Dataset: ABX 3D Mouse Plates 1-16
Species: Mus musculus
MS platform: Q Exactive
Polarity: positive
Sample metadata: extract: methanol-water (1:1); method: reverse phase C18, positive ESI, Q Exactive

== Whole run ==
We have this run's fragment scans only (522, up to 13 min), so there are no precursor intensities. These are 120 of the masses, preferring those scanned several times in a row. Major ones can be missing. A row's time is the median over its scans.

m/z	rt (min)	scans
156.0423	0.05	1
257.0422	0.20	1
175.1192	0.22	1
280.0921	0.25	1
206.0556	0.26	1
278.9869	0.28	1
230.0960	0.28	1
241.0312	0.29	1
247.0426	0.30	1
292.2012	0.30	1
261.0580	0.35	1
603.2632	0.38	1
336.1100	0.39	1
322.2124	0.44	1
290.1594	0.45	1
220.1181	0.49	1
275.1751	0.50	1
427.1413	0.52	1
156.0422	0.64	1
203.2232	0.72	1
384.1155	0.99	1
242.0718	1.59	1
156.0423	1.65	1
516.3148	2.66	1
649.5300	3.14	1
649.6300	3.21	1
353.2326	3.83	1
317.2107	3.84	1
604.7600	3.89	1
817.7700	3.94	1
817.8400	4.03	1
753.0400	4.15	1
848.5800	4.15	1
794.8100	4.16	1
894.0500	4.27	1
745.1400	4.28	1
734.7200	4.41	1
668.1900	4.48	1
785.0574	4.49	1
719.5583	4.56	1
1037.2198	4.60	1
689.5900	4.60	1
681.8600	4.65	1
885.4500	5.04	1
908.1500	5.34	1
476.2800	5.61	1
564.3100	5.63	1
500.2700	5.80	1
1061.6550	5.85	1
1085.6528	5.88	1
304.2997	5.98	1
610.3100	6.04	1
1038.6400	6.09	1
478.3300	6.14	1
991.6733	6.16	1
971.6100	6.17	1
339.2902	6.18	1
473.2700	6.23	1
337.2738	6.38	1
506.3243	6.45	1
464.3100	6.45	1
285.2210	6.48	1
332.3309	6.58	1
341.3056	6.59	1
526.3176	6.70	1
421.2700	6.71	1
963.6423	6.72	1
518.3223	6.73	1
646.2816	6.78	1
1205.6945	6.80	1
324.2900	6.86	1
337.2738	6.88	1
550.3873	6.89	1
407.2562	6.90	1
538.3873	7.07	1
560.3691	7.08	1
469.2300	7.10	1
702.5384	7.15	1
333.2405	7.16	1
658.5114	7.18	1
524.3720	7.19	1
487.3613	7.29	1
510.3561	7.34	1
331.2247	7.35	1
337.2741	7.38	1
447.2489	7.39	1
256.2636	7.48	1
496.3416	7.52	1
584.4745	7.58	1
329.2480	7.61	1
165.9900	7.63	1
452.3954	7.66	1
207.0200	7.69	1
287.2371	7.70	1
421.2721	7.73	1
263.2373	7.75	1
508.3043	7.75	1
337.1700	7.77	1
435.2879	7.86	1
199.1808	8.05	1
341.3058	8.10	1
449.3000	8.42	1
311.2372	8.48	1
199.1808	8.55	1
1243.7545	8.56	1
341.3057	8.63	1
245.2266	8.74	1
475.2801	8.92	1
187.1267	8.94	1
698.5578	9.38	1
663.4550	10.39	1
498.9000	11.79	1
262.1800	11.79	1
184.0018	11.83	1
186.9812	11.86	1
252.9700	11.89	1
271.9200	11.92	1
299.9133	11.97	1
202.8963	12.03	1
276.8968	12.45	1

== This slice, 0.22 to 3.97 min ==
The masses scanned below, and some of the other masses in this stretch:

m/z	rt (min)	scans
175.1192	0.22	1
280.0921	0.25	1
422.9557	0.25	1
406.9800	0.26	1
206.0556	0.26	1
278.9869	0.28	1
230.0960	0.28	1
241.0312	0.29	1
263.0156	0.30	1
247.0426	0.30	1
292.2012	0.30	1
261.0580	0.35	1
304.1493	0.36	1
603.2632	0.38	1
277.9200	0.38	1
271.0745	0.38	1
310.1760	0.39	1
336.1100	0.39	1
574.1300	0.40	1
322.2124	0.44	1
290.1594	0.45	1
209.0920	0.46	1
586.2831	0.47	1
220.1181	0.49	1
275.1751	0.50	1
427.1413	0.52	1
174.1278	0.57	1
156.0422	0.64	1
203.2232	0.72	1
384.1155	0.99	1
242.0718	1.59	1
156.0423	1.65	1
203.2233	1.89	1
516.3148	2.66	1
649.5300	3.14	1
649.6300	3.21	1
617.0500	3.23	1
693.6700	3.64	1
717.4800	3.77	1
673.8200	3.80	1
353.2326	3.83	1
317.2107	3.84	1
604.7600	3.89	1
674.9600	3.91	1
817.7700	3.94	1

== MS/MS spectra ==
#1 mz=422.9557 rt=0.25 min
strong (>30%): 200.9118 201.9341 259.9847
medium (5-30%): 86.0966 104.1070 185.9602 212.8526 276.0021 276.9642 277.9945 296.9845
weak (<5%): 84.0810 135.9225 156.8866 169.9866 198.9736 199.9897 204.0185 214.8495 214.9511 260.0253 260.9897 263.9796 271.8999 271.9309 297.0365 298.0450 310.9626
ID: Likely inorganic or metal-containing ion.

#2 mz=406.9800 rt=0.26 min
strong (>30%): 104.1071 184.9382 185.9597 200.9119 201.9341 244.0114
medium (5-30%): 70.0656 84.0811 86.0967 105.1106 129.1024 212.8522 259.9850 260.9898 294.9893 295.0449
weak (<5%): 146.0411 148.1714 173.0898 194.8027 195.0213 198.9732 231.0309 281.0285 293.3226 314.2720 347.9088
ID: Low-mass fragments fit 129.1024 C6H13N2O+, 104.1071 C5H14NO+, 86.0967 C5H12N+, 84.0811 C5H10N+, 70.0656 C4H8N+. Possible markers: 104.1071 (choline), 86.0967 (leucine or isoleucine immonium).

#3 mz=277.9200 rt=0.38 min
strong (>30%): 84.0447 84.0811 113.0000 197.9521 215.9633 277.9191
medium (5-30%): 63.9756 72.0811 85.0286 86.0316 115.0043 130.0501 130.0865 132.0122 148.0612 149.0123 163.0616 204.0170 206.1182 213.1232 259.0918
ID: Likely inorganic or metal-containing ion. This scan alone may not settle the call.

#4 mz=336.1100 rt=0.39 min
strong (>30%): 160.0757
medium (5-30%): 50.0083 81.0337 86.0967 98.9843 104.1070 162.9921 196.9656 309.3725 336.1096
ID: Low-mass fragments fit 104.1070 C5H14NO+, 86.0967 C5H12N+, 81.0337 C5H5O+.

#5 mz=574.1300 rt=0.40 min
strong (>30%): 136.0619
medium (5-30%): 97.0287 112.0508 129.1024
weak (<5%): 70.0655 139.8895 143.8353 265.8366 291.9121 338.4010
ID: Ion C19H25N7O12P+, likely [M+H]+ of C19H24N7O12P; structure open.
Possible structures for C19H24N7O12P [M+H]+ (probability): 25% Nc1ncnc2c1ncn2C1OC(CO)C(OP(=O)(O)OCC2OC(n3ccc(=O)[nH]c3=O)C(O)C2O)C1O | 17% Uridylyladenosine, Nc1ncnc2c1ncn2C1OC(COP(=O)(O)OC2C(CO)OC(n3ccc(=O)[nH]c3=O)C2O)C(O)C1O | 58% not listed
Fragment ions: 70.0655: C4H8N+ | 97.0287: C5H5O2+ | 112.0508: C4H6N3O+ | 129.1024: C6H13N2O+ | 136.0619: C5H6N5+

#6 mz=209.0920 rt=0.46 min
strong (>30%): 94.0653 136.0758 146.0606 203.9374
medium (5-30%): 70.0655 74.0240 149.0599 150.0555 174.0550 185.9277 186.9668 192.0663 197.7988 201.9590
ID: [M+H]+ of C10H12N2O3, probably Kynurenine, Nc1ccccc1C(=O)CC(N)C(=O)O. Class: Organooxygen compounds.
Possible structures for C10H12N2O3 [M+H]+ (probability): 73% Kynurenine, Nc1ccccc1C(=O)CC(N)C(=O)O | 27% not listed
Fragment ions: 70.0655: C4H8N+ | 74.0240: C2H4NO2+ | 94.0653: C6H8N+ (piece *c1ccccc1N) | 136.0758: C8H10NO+ (piece *CC(=O)c1ccccc1N) | 146.0606: C9H8NO+ | 149.0599: C9H9O2+ | 150.0555: C8H8NO2+ | 174.0550: C10H8NO2+ | 192.0663: C10H10NO3+

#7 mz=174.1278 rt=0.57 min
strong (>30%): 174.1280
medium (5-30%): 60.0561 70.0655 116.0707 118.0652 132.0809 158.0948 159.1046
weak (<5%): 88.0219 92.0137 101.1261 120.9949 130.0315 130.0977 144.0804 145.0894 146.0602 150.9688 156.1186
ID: [M+H]+ of C12H15N; best candidate, uncertain: 2,2,4-Trimethyl-1,2-dihydroquinoline, CC1=CC(C)(C)Nc2ccccc21.
Possible structures for C12H15N [M+H]+ (probability): 63% 2,2,4-Trimethyl-1,2-dihydroquinoline, CC1=CC(C)(C)Nc2ccccc21 | 37% not listed
Fragment ions: 70.0655: C4H8N+ | 118.0652: C8H8N+ | 132.0809: C9H10N+ | 144.0804: C10H10N+ | 145.0894: C10H11N+• | 159.1046: C11H13N+• | 174.1280: C12H16N+ (precursor)

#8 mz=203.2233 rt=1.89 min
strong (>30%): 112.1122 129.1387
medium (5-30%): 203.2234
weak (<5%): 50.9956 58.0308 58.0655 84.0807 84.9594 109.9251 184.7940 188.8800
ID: The ion is C10H27N4+. This scan alone may not settle the call.

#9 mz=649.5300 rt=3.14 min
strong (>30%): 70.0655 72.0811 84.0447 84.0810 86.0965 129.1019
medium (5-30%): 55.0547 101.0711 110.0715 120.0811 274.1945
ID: Low-mass fragments fit 120.0811 C8H10N+, 110.0715 C5H8N3+, 101.0711 C4H9N2O+, 86.0965 C5H12N+, 84.0810 C5H10N+, 84.0447 C4H6NO+, 72.0811 C4H10N+, 70.0655 C4H8N+, 55.0547 C4H7+. Possible markers: 120.0811 (phenylalanine immonium), 110.0715 (histidine immonium), 86.0965 (leucine or isoleucine immonium).

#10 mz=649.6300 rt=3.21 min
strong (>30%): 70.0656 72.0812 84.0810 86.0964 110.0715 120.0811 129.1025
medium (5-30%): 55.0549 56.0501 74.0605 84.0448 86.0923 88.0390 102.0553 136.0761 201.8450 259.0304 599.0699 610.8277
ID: Low-mass fragments fit 136.0761 C8H10NO+, 129.1025 C6H13N2O+, 120.0811 C8H10N+, 110.0715 C5H8N3+, 102.0553 C4H8NO2+, 88.0390 C3H6NO2+, 86.0964 C5H12N+, 84.0810 C5H10N+, 84.0448 C4H6NO+, 74.0605 C3H8NO+, 72.0812 C4H10N+, 70.0656 C4H8N+, 56.0501 C3H6N+, 55.0549 C4H7+. Possible markers: 120.0811 (phenylalanine immonium), 110.0715 (histidine immonium), 86.0964 (leucine or isoleucine immonium).

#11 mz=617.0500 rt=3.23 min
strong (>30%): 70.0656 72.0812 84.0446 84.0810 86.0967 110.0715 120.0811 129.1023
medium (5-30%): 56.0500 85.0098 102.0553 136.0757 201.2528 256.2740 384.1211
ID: Low-mass fragments fit 136.0757 C8H10NO+, 129.1023 C6H13N2O+, 120.0811 C8H10N+, 110.0715 C5H8N3+, 102.0553 C4H8NO2+, 86.0967 C5H12N+, 84.0810 C5H10N+, 84.0446 C4H6NO+, 72.0812 C4H10N+, 70.0656 C4H8N+, 56.0500 C3H6N+. Possible markers: 120.0811 (phenylalanine immonium), 110.0715 (histidine immonium), 86.0967 (leucine or isoleucine immonium).

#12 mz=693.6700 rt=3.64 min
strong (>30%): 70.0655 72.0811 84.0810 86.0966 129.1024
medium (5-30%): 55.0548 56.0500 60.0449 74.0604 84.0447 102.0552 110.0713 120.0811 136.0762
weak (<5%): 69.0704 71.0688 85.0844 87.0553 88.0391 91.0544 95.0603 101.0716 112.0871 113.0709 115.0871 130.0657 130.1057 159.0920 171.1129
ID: Low-mass fragments fit 136.0762 C8H10NO+, 129.1024 C6H13N2O+, 120.0811 C8H10N+, 110.0713 C5H8N3+, 102.0552 C4H8NO2+, 86.0966 C5H12N+, 84.0810 C5H10N+, 84.0447 C4H6NO+, 74.0604 C3H8NO+, 72.0811 C4H10N+, 70.0655 C4H8N+, 60.0449 C2H6NO+, 56.0500 C3H6N+, 55.0548 C4H7+. Possible markers: 136.0762 (tyrosine immonium), 86.0966 (leucine or isoleucine immonium), 84.0810 (lysine or pipecolate immonium).

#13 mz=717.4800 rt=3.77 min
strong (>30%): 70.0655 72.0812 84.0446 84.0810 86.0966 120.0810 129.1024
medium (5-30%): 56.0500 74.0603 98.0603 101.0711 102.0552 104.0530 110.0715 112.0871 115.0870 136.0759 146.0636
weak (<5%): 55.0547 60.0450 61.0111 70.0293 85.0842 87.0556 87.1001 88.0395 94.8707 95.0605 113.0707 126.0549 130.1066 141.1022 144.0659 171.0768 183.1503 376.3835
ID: Low-mass fragments fit 136.0759 C8H10NO+, 129.1024 C6H13N2O+, 120.0810 C8H10N+, 115.0870 C5H11N2O+, 112.0871 C5H10N3+, 110.0715 C5H8N3+, 102.0552 C4H8NO2+, 101.0711 C4H9N2O+, 98.0603 C5H8NO+, 86.0966 C5H12N+, 84.0810 C5H10N+, 84.0446 C4H6NO+, 74.0603 C3H8NO+, 72.0812 C4H10N+, 70.0655 C4H8N+, 56.0500 C3H6N+. Possible markers: 120.0810 (phenylalanine immonium), 86.0966 (leucine or isoleucine immonium), 84.0810 (lysine or pipecolate immonium). Tentative formulas, best first: C39H65N4O8+, score 0.13.

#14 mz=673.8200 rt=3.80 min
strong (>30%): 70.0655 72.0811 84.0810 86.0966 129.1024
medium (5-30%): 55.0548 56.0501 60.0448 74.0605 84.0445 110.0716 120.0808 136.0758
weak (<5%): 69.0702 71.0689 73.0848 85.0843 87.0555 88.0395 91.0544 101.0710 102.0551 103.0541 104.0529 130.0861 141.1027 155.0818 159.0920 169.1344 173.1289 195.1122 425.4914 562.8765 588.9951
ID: Low-mass fragments fit 136.0758 C8H10NO+, 129.1024 C6H13N2O+, 120.0808 C8H10N+, 110.0716 C5H8N3+, 86.0966 C5H12N+, 84.0810 C5H10N+, 84.0445 C4H6NO+, 74.0605 C3H8NO+, 72.0811 C4H10N+, 70.0655 C4H8N+, 60.0448 C2H6NO+, 56.0501 C3H6N+, 55.0548 C4H7+. Possible markers: 136.0758 (tyrosine immonium), 120.0808 (phenylalanine immonium), 86.0966 (leucine or isoleucine immonium).

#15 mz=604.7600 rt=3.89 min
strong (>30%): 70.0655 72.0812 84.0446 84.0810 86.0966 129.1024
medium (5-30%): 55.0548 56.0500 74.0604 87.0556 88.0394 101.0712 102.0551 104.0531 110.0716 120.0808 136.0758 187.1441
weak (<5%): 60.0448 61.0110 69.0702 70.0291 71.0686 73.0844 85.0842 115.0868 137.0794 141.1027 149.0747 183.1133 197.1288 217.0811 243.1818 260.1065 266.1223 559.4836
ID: Low-mass fragments fit 136.0758 C8H10NO+, 129.1024 C6H13N2O+, 120.0808 C8H10N+, 110.0716 C5H8N3+, 102.0551 C4H8NO2+, 101.0712 C4H9N2O+, 88.0394 C3H6NO2+, 87.0556 C3H7N2O+, 86.0966 C5H12N+, 84.0810 C5H10N+, 84.0446 C4H6NO+, 74.0604 C3H8NO+, 72.0812 C4H10N+, 70.0655 C4H8N+, 56.0500 C3H6N+, 55.0548 C4H7+. Possible markers: 136.0758 (tyrosine immonium), 120.0808 (phenylalanine immonium), 110.0716 (histidine immonium).

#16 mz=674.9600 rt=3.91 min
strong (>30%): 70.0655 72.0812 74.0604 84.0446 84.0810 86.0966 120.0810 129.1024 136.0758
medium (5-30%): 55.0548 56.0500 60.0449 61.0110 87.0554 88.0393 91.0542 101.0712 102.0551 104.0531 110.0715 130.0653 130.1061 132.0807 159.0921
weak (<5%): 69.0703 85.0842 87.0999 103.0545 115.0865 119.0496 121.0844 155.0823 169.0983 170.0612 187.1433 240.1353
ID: Low-mass fragments fit 159.0921 C10H11N2+, 136.0758 C8H10NO+, 132.0807 C9H10N+, 130.0653 C9H8N+, 129.1024 C6H13N2O+, 120.0810 C8H10N+, 110.0715 C5H8N3+, 102.0551 C4H8NO2+, 101.0712 C4H9N2O+, 91.0542 C7H7+, 88.0393 C3H6NO2+, 87.0554 C3H7N2O+, 86.0966 C5H12N+, 84.0810 C5H10N+, 84.0446 C4H6NO+, 74.0604 C3H8NO+, 72.0812 C4H10N+, 70.0655 C4H8N+, 60.0449 C2H6NO+, 56.0500 C3H6N+, 55.0548 C4H7+. Possible markers: 159.0921 (tryptophan immonium), 136.0758 (tyrosine immonium), 120.0810 (phenylalanine immonium).

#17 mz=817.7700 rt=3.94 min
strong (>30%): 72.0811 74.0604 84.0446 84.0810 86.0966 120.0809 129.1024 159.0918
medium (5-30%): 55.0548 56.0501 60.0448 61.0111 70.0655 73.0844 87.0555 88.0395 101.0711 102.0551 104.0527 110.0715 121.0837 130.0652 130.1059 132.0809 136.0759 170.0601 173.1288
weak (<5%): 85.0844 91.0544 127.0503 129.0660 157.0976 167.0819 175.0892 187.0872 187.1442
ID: Low-mass fragments fit 173.1288 C8H17N2O2+, 159.0918 C10H11N2+, 136.0759 C8H10NO+, 132.0809 C9H10N+, 130.0652 C9H8N+, 129.1024 C6H13N2O+, 120.0809 C8H10N+, 110.0715 C5H8N3+, 102.0551 C4H8NO2+, 101.0711 C4H9N2O+, 88.0395 C3H6NO2+, 87.0555 C3H7N2O+, 86.0966 C5H12N+, 84.0810 C5H10N+, 84.0446 C4H6NO+, 74.0604 C3H8NO+, 72.0811 C4H10N+, 70.0655 C4H8N+, 60.0448 C2H6NO+, 56.0501 C3H6N+, 55.0548 C4H7+. Possible markers: 159.0918 (tryptophan immonium), 136.0759 (tyrosine immonium), 130.0652 (indole methylene).

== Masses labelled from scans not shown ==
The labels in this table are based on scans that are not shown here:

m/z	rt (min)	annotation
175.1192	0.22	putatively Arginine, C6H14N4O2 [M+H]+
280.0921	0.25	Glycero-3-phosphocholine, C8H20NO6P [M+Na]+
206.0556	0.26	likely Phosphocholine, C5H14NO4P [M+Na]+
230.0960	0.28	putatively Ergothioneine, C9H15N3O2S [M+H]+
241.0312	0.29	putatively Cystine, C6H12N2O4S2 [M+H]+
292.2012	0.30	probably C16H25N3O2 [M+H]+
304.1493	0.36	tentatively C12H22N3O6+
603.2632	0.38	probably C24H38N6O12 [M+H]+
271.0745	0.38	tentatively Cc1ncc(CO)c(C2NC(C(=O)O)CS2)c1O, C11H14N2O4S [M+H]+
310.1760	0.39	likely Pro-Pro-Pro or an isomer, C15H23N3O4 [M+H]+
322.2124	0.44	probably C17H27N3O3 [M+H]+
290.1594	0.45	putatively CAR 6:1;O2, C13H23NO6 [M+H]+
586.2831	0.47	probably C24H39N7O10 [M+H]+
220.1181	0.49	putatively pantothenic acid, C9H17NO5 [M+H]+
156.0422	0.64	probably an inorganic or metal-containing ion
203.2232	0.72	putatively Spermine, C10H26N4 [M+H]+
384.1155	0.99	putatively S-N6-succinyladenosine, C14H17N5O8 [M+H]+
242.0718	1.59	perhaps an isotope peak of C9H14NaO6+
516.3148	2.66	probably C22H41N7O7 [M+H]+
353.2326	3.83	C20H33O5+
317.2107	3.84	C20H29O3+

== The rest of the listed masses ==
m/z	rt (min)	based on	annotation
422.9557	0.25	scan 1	probably an inorganic or metal-containing ion
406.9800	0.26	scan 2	unlabelled
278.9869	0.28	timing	probably [M+K]+ of the molecule that gives 241.0312 (putatively Cystine)
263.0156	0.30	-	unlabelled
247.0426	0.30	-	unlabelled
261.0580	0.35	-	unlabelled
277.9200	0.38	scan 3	probably an inorganic or metal-containing ion
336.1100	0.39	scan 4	unlabelled
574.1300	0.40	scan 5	probably C19H24N7O12P [M+H]+
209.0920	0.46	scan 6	likely Kynurenine, C10H12N2O3 [M+H]+
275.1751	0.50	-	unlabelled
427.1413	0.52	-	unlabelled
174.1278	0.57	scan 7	tentatively 2,2,4-Trimethyl-1,2-dihydroquinoline, C12H15N [M+H]+, usually a lab contaminant
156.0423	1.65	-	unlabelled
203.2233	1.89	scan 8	probably C10H27N4+
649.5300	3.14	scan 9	unlabelled
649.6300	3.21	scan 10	unlabelled
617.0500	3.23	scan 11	unlabelled
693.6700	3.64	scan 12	unlabelled
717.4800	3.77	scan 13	unlabelled
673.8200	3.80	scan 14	unlabelled
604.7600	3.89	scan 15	unlabelled
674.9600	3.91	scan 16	unlabelled
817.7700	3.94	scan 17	unlabelled

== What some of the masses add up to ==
- At 0.29 min, 2 masses probably come from one molecule, putatively Cystine (C6H12N2O4S2): 241.0312 [M+H]+ and 278.9869 [M+K]+.